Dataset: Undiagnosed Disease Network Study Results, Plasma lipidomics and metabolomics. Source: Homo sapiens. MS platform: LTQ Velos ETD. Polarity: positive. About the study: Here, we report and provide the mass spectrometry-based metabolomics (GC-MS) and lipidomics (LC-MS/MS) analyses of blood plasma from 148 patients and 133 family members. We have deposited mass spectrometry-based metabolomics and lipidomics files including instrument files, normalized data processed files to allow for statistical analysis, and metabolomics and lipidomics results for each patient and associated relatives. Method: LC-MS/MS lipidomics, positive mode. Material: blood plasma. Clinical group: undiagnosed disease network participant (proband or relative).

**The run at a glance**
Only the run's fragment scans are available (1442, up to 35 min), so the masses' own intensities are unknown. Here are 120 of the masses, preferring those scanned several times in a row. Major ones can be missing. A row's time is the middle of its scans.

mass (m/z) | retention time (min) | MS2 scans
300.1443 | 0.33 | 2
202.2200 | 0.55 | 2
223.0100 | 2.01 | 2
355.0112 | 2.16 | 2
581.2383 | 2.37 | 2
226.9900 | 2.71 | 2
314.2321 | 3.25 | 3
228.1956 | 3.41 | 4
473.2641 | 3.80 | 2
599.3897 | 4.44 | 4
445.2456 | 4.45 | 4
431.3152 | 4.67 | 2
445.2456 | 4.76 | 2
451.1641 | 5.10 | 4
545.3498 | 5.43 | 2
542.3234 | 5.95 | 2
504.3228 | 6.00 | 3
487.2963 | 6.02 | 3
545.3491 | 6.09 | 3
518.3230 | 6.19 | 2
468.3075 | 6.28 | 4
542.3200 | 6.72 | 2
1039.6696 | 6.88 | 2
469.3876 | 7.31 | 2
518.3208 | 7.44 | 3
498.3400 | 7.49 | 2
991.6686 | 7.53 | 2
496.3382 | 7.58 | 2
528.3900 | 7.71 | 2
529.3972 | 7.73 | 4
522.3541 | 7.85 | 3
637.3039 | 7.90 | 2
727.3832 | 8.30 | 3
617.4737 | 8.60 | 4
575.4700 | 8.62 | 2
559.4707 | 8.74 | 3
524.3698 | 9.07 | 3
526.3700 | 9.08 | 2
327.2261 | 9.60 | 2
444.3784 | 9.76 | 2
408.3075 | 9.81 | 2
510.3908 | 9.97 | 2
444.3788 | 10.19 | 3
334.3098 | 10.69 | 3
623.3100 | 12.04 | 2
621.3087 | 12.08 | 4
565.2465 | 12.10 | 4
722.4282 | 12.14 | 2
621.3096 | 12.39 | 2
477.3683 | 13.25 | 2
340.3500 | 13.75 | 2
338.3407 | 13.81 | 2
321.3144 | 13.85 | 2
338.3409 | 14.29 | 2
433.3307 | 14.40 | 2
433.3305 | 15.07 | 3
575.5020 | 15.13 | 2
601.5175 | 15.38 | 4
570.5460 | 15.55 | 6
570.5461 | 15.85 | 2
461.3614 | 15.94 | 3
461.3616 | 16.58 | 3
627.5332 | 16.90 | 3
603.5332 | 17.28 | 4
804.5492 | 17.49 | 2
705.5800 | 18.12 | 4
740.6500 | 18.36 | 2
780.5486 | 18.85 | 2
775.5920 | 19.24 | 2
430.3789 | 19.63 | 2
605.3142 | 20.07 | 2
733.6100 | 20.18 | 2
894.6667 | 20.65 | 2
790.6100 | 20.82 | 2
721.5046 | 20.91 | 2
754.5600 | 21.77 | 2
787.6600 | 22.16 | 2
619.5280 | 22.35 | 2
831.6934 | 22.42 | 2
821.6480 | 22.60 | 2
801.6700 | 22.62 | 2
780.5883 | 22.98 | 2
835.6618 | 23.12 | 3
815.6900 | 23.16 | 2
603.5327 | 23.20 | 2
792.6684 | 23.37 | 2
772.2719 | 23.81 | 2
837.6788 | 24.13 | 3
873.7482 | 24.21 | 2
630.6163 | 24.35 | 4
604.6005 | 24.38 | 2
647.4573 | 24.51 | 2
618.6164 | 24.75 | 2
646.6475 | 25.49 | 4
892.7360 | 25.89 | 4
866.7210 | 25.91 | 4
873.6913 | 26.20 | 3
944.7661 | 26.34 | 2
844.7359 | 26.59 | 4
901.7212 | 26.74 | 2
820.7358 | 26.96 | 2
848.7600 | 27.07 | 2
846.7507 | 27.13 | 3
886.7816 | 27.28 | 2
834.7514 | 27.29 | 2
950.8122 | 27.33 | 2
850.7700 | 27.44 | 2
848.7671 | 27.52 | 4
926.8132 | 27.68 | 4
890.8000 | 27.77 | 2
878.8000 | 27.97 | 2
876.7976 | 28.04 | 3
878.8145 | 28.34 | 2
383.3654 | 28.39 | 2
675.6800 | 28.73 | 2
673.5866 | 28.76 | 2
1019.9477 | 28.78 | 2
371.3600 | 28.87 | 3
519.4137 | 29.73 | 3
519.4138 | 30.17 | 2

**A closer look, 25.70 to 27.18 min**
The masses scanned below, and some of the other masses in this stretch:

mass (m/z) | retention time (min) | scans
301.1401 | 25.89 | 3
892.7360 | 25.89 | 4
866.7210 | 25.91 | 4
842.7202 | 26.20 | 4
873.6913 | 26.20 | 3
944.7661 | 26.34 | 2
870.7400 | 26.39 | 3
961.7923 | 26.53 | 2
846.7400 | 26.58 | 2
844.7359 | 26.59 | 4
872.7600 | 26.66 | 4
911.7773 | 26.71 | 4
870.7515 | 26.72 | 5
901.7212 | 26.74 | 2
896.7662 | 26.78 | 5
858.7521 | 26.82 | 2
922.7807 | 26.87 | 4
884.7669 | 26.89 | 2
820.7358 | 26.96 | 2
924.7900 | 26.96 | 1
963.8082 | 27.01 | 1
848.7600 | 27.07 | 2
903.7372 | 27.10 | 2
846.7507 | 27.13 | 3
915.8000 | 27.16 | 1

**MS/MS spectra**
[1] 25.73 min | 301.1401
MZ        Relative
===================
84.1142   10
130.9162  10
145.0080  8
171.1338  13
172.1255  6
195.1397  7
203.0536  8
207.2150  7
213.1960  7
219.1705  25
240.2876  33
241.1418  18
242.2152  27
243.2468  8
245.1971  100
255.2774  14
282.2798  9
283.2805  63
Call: Best ion formula, uncertain: C16H22NaO4+. This scan alone may not settle the call.

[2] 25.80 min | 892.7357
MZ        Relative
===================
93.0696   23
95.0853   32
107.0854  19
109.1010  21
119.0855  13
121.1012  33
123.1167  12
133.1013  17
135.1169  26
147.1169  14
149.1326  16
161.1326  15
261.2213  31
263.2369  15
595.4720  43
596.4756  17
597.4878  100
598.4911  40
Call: triacylglycerol; TG 54:8; C57H94O6; [M+NH4]+.
Peaks: 597.4878 C39H65O4+; 595.4720 C39H63O4+; 263.2369 C18H31O+; 261.2213 C18H29O+; 161.1326 C12H17+; 149.1326 C11H17+; 147.1169 C11H15+; 135.1169 C10H15+; 133.1013 C10H13+; 123.1167 C9H15+; 121.1012 C9H13+; 119.0855 C9H11+; 109.1010 C8H13+; 107.0854 C8H11+; 95.0853 C7H11+; 93.0696 C7H9+

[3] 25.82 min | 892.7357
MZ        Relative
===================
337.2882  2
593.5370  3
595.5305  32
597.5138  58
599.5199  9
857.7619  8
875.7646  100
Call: Best ion formula, uncertain: C57H98NO6+. This scan alone may not settle the call. Much of the strong signal is not assigned to this ion.

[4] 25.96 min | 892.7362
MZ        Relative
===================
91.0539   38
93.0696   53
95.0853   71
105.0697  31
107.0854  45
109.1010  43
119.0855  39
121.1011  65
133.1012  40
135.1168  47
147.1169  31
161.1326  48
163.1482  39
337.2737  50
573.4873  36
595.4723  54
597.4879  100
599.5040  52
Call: triacylglycerol; TG 54:8; C57H94O6; [M+NH4]+. Sum composition; the individual chains are not resolved.
Peaks: 599.5040 C39H67O4+; 597.4879 C39H65O4+; 595.4723 C39H63O4+; 573.4873 C37H65O4+; 337.2737 C21H37O3+; 163.1482 C12H19+; 161.1326 C12H17+; 147.1169 C11H15+; 135.1168 C10H15+; 133.1012 C10H13+; 121.1011 C9H13+; 119.0855 C9H11+; 109.1010 C8H13+; 107.0854 C8H11+; 105.0697 C8H9+; 95.0853 C7H11+; 93.0696 C7H9+; 91.0539 C7H7+

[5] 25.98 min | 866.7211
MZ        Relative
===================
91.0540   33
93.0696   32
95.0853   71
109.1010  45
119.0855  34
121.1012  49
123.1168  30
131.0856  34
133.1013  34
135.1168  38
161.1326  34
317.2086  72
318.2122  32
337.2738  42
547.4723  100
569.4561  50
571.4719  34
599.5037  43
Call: triacylglycerol; TG 52:7; C55H92O6; [M+NH4]+. Sum composition; the individual chains are not resolved.
Peaks: 599.5037 C39H67O4+; 571.4719 C37H63O4+; 569.4561 C37H61O4+; 547.4723 C35H63O4+; 337.2738 C21H37O3+; 161.1326 C12H17+; 135.1168 C10H15+; 133.1013 C10H13+; 131.0856 C10H11+; 123.1168 C9H15+; 121.1012 C9H13+; 119.0855 C9H11+; 109.1010 C8H13+; 95.0853 C7H11+; 93.0696 C7H9+; 91.0540 C7H7+

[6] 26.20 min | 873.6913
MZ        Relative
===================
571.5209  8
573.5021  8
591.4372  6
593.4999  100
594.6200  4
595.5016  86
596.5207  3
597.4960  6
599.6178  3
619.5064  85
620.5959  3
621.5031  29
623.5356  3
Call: Best ion formula, uncertain: C55H94NaO6+. This scan alone may not settle the call.

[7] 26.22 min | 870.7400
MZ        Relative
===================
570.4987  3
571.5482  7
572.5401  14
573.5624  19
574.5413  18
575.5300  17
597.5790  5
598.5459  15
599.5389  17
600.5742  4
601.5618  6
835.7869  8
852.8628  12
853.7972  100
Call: Best ion formula, uncertain: C55H98NO6+. What was isolated is the M+2 isotope of that ion.

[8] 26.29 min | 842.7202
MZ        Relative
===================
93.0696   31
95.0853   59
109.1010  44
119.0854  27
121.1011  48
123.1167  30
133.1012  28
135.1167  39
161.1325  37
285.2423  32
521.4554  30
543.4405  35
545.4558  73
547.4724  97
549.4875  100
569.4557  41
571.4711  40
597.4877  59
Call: Lipid: TG 50:5 (C53H92O6, [M+NH4]+). Sum composition; the individual chains are not resolved.
Peaks: 597.4877 C39H65O4+; 571.4711 C37H63O4+; 569.4557 C37H61O4+; 549.4875 C35H65O4+; 547.4724 C35H63O4+; 545.4558 C35H61O4+; 543.4405 C35H59O4+; 521.4554 C33H61O4+; 285.2423 C17H33O3+; 161.1325 C12H17+; 135.1167 C10H15+; 133.1012 C10H13+; 123.1167 C9H15+; 121.1011 C9H13+; 119.0854 C9H11+; 109.1010 C8H13+; 95.0853 C7H11+; 93.0696 C7H9+

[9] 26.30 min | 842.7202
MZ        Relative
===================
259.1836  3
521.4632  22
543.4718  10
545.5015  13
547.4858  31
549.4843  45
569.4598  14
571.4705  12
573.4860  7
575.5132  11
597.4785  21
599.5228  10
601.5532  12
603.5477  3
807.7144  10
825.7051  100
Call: [M+NH4]+ of TG 50:5, C53H92O6 (rule-based lipid annotation).
Peaks: 601.5532 C40H73O3+; 599.5228 C36H71O6+; 573.4860 C37H65O4+; 571.4705 C37H63O4+

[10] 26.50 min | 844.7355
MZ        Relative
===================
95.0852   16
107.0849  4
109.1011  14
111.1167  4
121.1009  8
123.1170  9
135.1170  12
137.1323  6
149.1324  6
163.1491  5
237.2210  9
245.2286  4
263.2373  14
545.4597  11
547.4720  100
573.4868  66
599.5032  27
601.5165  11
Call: triacylglycerol; TG 50:4; C53H94O6; [M+NH4]+.
Peaks: 601.5165 C39H69O4+; 599.5032 C39H67O4+; 573.4868 C37H65O4+; 547.4720 C35H63O4+; 263.2373 C18H31O+; 237.2210 C16H29O+; 149.1324 C11H17+; 137.1323 C10H17+; 135.1170 C10H15+; 123.1170 C9H15+; 121.1009 C9H13+; 111.1167 C8H15+; 109.1011 C8H13+; 107.0849 C8H11+; 95.0852 C7H11+

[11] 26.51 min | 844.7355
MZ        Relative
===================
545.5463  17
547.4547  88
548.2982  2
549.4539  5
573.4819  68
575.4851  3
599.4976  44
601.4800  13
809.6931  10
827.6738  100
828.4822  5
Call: The ion is C53H98NO6+. Much of the strong signal is not assigned to this ion.

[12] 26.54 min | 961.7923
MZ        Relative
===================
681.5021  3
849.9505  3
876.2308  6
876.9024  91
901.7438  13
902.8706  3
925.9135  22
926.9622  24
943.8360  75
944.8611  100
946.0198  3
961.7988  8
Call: The ion is C61H105N2O6+. Another ion of the same compound would help confirm this. Much of the strong signal is not assigned to this ion.

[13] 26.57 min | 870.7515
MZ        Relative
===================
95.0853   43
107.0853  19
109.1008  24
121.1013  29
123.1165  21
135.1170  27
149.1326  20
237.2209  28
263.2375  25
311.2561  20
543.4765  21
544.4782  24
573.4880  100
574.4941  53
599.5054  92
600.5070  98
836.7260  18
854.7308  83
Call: triacylglycerol; TG 52:5; C55H96O6; [M+NH4]+.
Peaks: 836.7260 C55H96O5+•; 599.5054 C39H67O4+; 574.4941 C37H66O4+•; 573.4880 C37H65O4+; 543.4765 C36H63O3+; 263.2375 C18H31O+; 237.2209 C16H29O+; 149.1326 C11H17+; 135.1170 C10H15+; 123.1165 C9H15+; 121.1013 C9H13+; 109.1008 C8H13+; 107.0853 C8H11+; 95.0853 C7H11+

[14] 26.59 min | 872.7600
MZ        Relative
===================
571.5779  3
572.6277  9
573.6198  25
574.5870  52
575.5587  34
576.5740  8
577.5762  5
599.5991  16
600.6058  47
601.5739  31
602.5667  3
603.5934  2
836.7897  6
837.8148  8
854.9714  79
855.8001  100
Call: Best ion formula, uncertain: C55H100NO6+. What was isolated is the M+2 isotope of that ion.

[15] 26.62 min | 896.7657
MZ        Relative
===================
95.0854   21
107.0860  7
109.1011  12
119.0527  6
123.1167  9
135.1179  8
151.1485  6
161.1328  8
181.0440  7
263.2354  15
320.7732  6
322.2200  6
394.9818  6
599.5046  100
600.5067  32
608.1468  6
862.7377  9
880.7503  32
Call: Lipid: TG 54:6 (C57H98O6, [M+NH4]+). Sum composition; the individual chains are not resolved.
Peaks: 880.7503 C57H100O6+•; 599.5046 C39H67O4+; 161.1328 C12H17+; 151.1485 C11H19+; 123.1167 C9H15+; 109.1011 C8H13+; 107.0860 C8H11+; 95.0854 C7H11+

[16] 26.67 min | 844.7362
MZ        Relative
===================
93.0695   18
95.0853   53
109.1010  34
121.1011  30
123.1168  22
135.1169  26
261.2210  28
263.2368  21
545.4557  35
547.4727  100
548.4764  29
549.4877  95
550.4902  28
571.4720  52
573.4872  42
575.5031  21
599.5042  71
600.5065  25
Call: Lipid: TG 50:4 (C53H94O6, [M+NH4]+).
Peaks: 599.5042 C39H67O4+; 575.5031 C37H67O4+; 573.4872 C37H65O4+; 571.4720 C37H63O4+; 549.4877 C35H65O4+; 547.4727 C35H63O4+; 545.4557 C35H61O4+; 263.2368 C18H31O+; 261.2210 C18H29O+; 135.1169 C10H15+; 123.1168 C9H15+; 121.1011 C9H13+; 109.1010 C8H13+; 95.0853 C7H11+; 93.0695 C7H9+

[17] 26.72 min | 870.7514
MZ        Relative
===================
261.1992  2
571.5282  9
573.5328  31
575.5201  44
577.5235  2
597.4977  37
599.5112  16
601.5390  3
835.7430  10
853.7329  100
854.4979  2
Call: Best ion formula, uncertain: C55H100NO6+.

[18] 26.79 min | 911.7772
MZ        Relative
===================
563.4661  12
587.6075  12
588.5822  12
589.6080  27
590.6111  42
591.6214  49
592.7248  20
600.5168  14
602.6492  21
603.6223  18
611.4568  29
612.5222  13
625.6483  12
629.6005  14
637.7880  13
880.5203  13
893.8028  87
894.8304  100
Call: The ion is C57H103N2O6+. Another ion of the same compound would help confirm this.

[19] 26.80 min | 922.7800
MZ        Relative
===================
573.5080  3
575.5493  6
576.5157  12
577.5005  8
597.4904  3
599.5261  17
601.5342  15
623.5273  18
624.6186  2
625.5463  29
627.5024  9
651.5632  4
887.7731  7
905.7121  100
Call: Best ion formula, uncertain: C59H104NO6+. This scan alone may not settle the call. Much of the strong signal is not assigned to this ion.

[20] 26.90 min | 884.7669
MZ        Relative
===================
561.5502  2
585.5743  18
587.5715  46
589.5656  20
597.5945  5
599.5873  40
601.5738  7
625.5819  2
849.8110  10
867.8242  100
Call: Best ion formula, uncertain: C56H102NO6+.

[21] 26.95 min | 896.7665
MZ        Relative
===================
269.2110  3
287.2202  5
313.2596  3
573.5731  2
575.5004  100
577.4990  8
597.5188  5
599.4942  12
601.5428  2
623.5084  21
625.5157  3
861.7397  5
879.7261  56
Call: C57H102NO6+; most likely C57H98O6 as [M+NH4]+. No structure assigned. Class: Glycerolipids.
Peaks: 577.4990 C40H65O2+; 575.5004 C37H67O4+; 287.2202 C16H31O4+

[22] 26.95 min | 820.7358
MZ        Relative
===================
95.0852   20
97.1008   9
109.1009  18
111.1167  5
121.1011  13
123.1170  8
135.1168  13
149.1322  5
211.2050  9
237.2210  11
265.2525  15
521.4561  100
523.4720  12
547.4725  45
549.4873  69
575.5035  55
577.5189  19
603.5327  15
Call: [M+NH4]+ of TG 48:2, C51H94O6 (rule-based lipid annotation). Sum composition; the individual chains are not resolved.
Peaks: 603.5327 C39H71O4+; 577.5189 C37H69O4+; 575.5035 C37H67O4+; 549.4873 C35H65O4+; 547.4725 C35H63O4+; 523.4720 C33H63O4+; 521.4561 C33H61O4+; 265.2525 C18H33O+; 237.2210 C16H29O+; 211.2050 C14H27O+; 149.1322 C11H17+; 135.1168 C10H15+; 123.1170 C9H15+; 121.1011 C9H13+; 111.1167 C8H15+; 109.1009 C8H13+; 97.1008 C7H13+; 95.0852 C7H11+

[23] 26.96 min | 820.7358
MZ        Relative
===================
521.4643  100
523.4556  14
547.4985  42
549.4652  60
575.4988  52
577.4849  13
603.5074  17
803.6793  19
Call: Best ion formula, uncertain: C51H98NO6+.

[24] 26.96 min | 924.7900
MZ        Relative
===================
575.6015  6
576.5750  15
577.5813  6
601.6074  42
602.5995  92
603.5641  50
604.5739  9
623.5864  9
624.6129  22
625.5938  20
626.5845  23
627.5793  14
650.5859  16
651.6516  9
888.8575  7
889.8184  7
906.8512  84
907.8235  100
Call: The ion is C59H104NO6+. What was isolated is the M+2 isotope of that ion.

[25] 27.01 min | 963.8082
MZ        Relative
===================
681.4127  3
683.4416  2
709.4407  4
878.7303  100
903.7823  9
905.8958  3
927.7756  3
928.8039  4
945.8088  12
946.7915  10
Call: Best ion formula, uncertain: C61H107N2O6+. Another ion of the same compound would help confirm this.

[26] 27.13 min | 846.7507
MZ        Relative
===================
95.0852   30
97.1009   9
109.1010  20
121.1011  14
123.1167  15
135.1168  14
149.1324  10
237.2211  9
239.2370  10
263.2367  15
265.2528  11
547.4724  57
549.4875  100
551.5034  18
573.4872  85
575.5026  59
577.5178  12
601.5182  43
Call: Lipid: TG 50:3 (C53H96O6, [M+NH4]+).
Peaks: 601.5182 C39H69O4+; 577.5178 C37H69O4+; 575.5026 C37H67O4+; 573.4872 C37H65O4+; 551.5034 C35H67O4+; 549.4875 C35H65O4+; 547.4724 C35H63O4+; 265.2528 C18H33O+; 263.2367 C18H31O+; 239.2370 C16H31O+; 237.2211 C16H29O+; 149.1324 C11H17+; 135.1168 C10H15+; 123.1167 C9H15+; 121.1011 C9H13+; 109.1010 C8H13+; 97.1009 C7H13+; 95.0852 C7H11+

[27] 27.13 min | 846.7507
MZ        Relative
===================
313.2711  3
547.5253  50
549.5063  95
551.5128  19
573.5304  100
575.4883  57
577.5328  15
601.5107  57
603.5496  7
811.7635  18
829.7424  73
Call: Best ion formula, uncertain: C53H100NO6+.

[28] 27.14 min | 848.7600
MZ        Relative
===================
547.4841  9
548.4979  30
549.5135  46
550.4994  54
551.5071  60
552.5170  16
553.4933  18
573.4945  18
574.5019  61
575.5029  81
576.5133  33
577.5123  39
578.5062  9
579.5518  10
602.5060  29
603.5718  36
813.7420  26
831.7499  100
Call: Best ion formula, uncertain: C53H100NO6+. What was isolated is the M+2 isotope of that ion.

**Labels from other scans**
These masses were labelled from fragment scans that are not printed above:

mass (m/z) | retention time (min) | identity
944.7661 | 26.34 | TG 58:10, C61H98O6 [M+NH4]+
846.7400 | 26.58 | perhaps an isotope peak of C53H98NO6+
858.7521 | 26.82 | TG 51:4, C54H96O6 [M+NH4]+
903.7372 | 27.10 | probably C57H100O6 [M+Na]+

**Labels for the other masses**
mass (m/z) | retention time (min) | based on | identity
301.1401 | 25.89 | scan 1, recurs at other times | tentatively C16H22NaO4+ (perhaps background, or a peak's tail)
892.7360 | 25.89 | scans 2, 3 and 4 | TG 54:8, C57H94O6 [M+NH4]+
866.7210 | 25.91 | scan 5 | TG 52:7, C55H92O6 [M+NH4]+
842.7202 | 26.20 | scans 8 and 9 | TG 50:5, C53H92O6 [M+NH4]+
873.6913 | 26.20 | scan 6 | tentatively C55H94NaO6+
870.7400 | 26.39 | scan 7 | perhaps an isotope peak of C55H98NO6+
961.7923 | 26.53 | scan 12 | probably C61H105N2O6+ (the spectrum may be mixed)
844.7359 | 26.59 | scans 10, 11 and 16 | TG 50:4, C53H94O6 [M+NH4]+
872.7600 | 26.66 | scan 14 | perhaps an isotope peak of C55H100NO6+
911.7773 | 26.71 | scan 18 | probably C57H103N2O6+
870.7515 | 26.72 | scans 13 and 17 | TG 52:5, C55H96O6 [M+NH4]+
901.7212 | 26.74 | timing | probably [M+Na]+ of the molecule that gives 896.7662 (TG 54:6)
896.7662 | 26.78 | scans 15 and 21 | TG 54:6, C57H98O6 [M+NH4]+
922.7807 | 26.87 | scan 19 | tentatively C59H104NO6+ (the spectrum may be mixed)
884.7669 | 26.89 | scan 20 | tentatively C56H102NO6+
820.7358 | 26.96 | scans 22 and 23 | TG 48:2, C51H94O6 [M+NH4]+
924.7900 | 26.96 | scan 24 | perhaps an isotope peak of C59H104NO6+
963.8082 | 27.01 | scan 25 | tentatively C61H107N2O6+
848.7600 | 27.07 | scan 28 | perhaps an isotope peak of C53H100NO6+
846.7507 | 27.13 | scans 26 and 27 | TG 50:3, C53H96O6 [M+NH4]+
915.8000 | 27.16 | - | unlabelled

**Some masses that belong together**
- At 26.78 min, 2 masses probably come from one molecule, TG 54:6 (C57H98O6): 896.7662 [M+NH4]+ and 901.7212 [M+Na]+.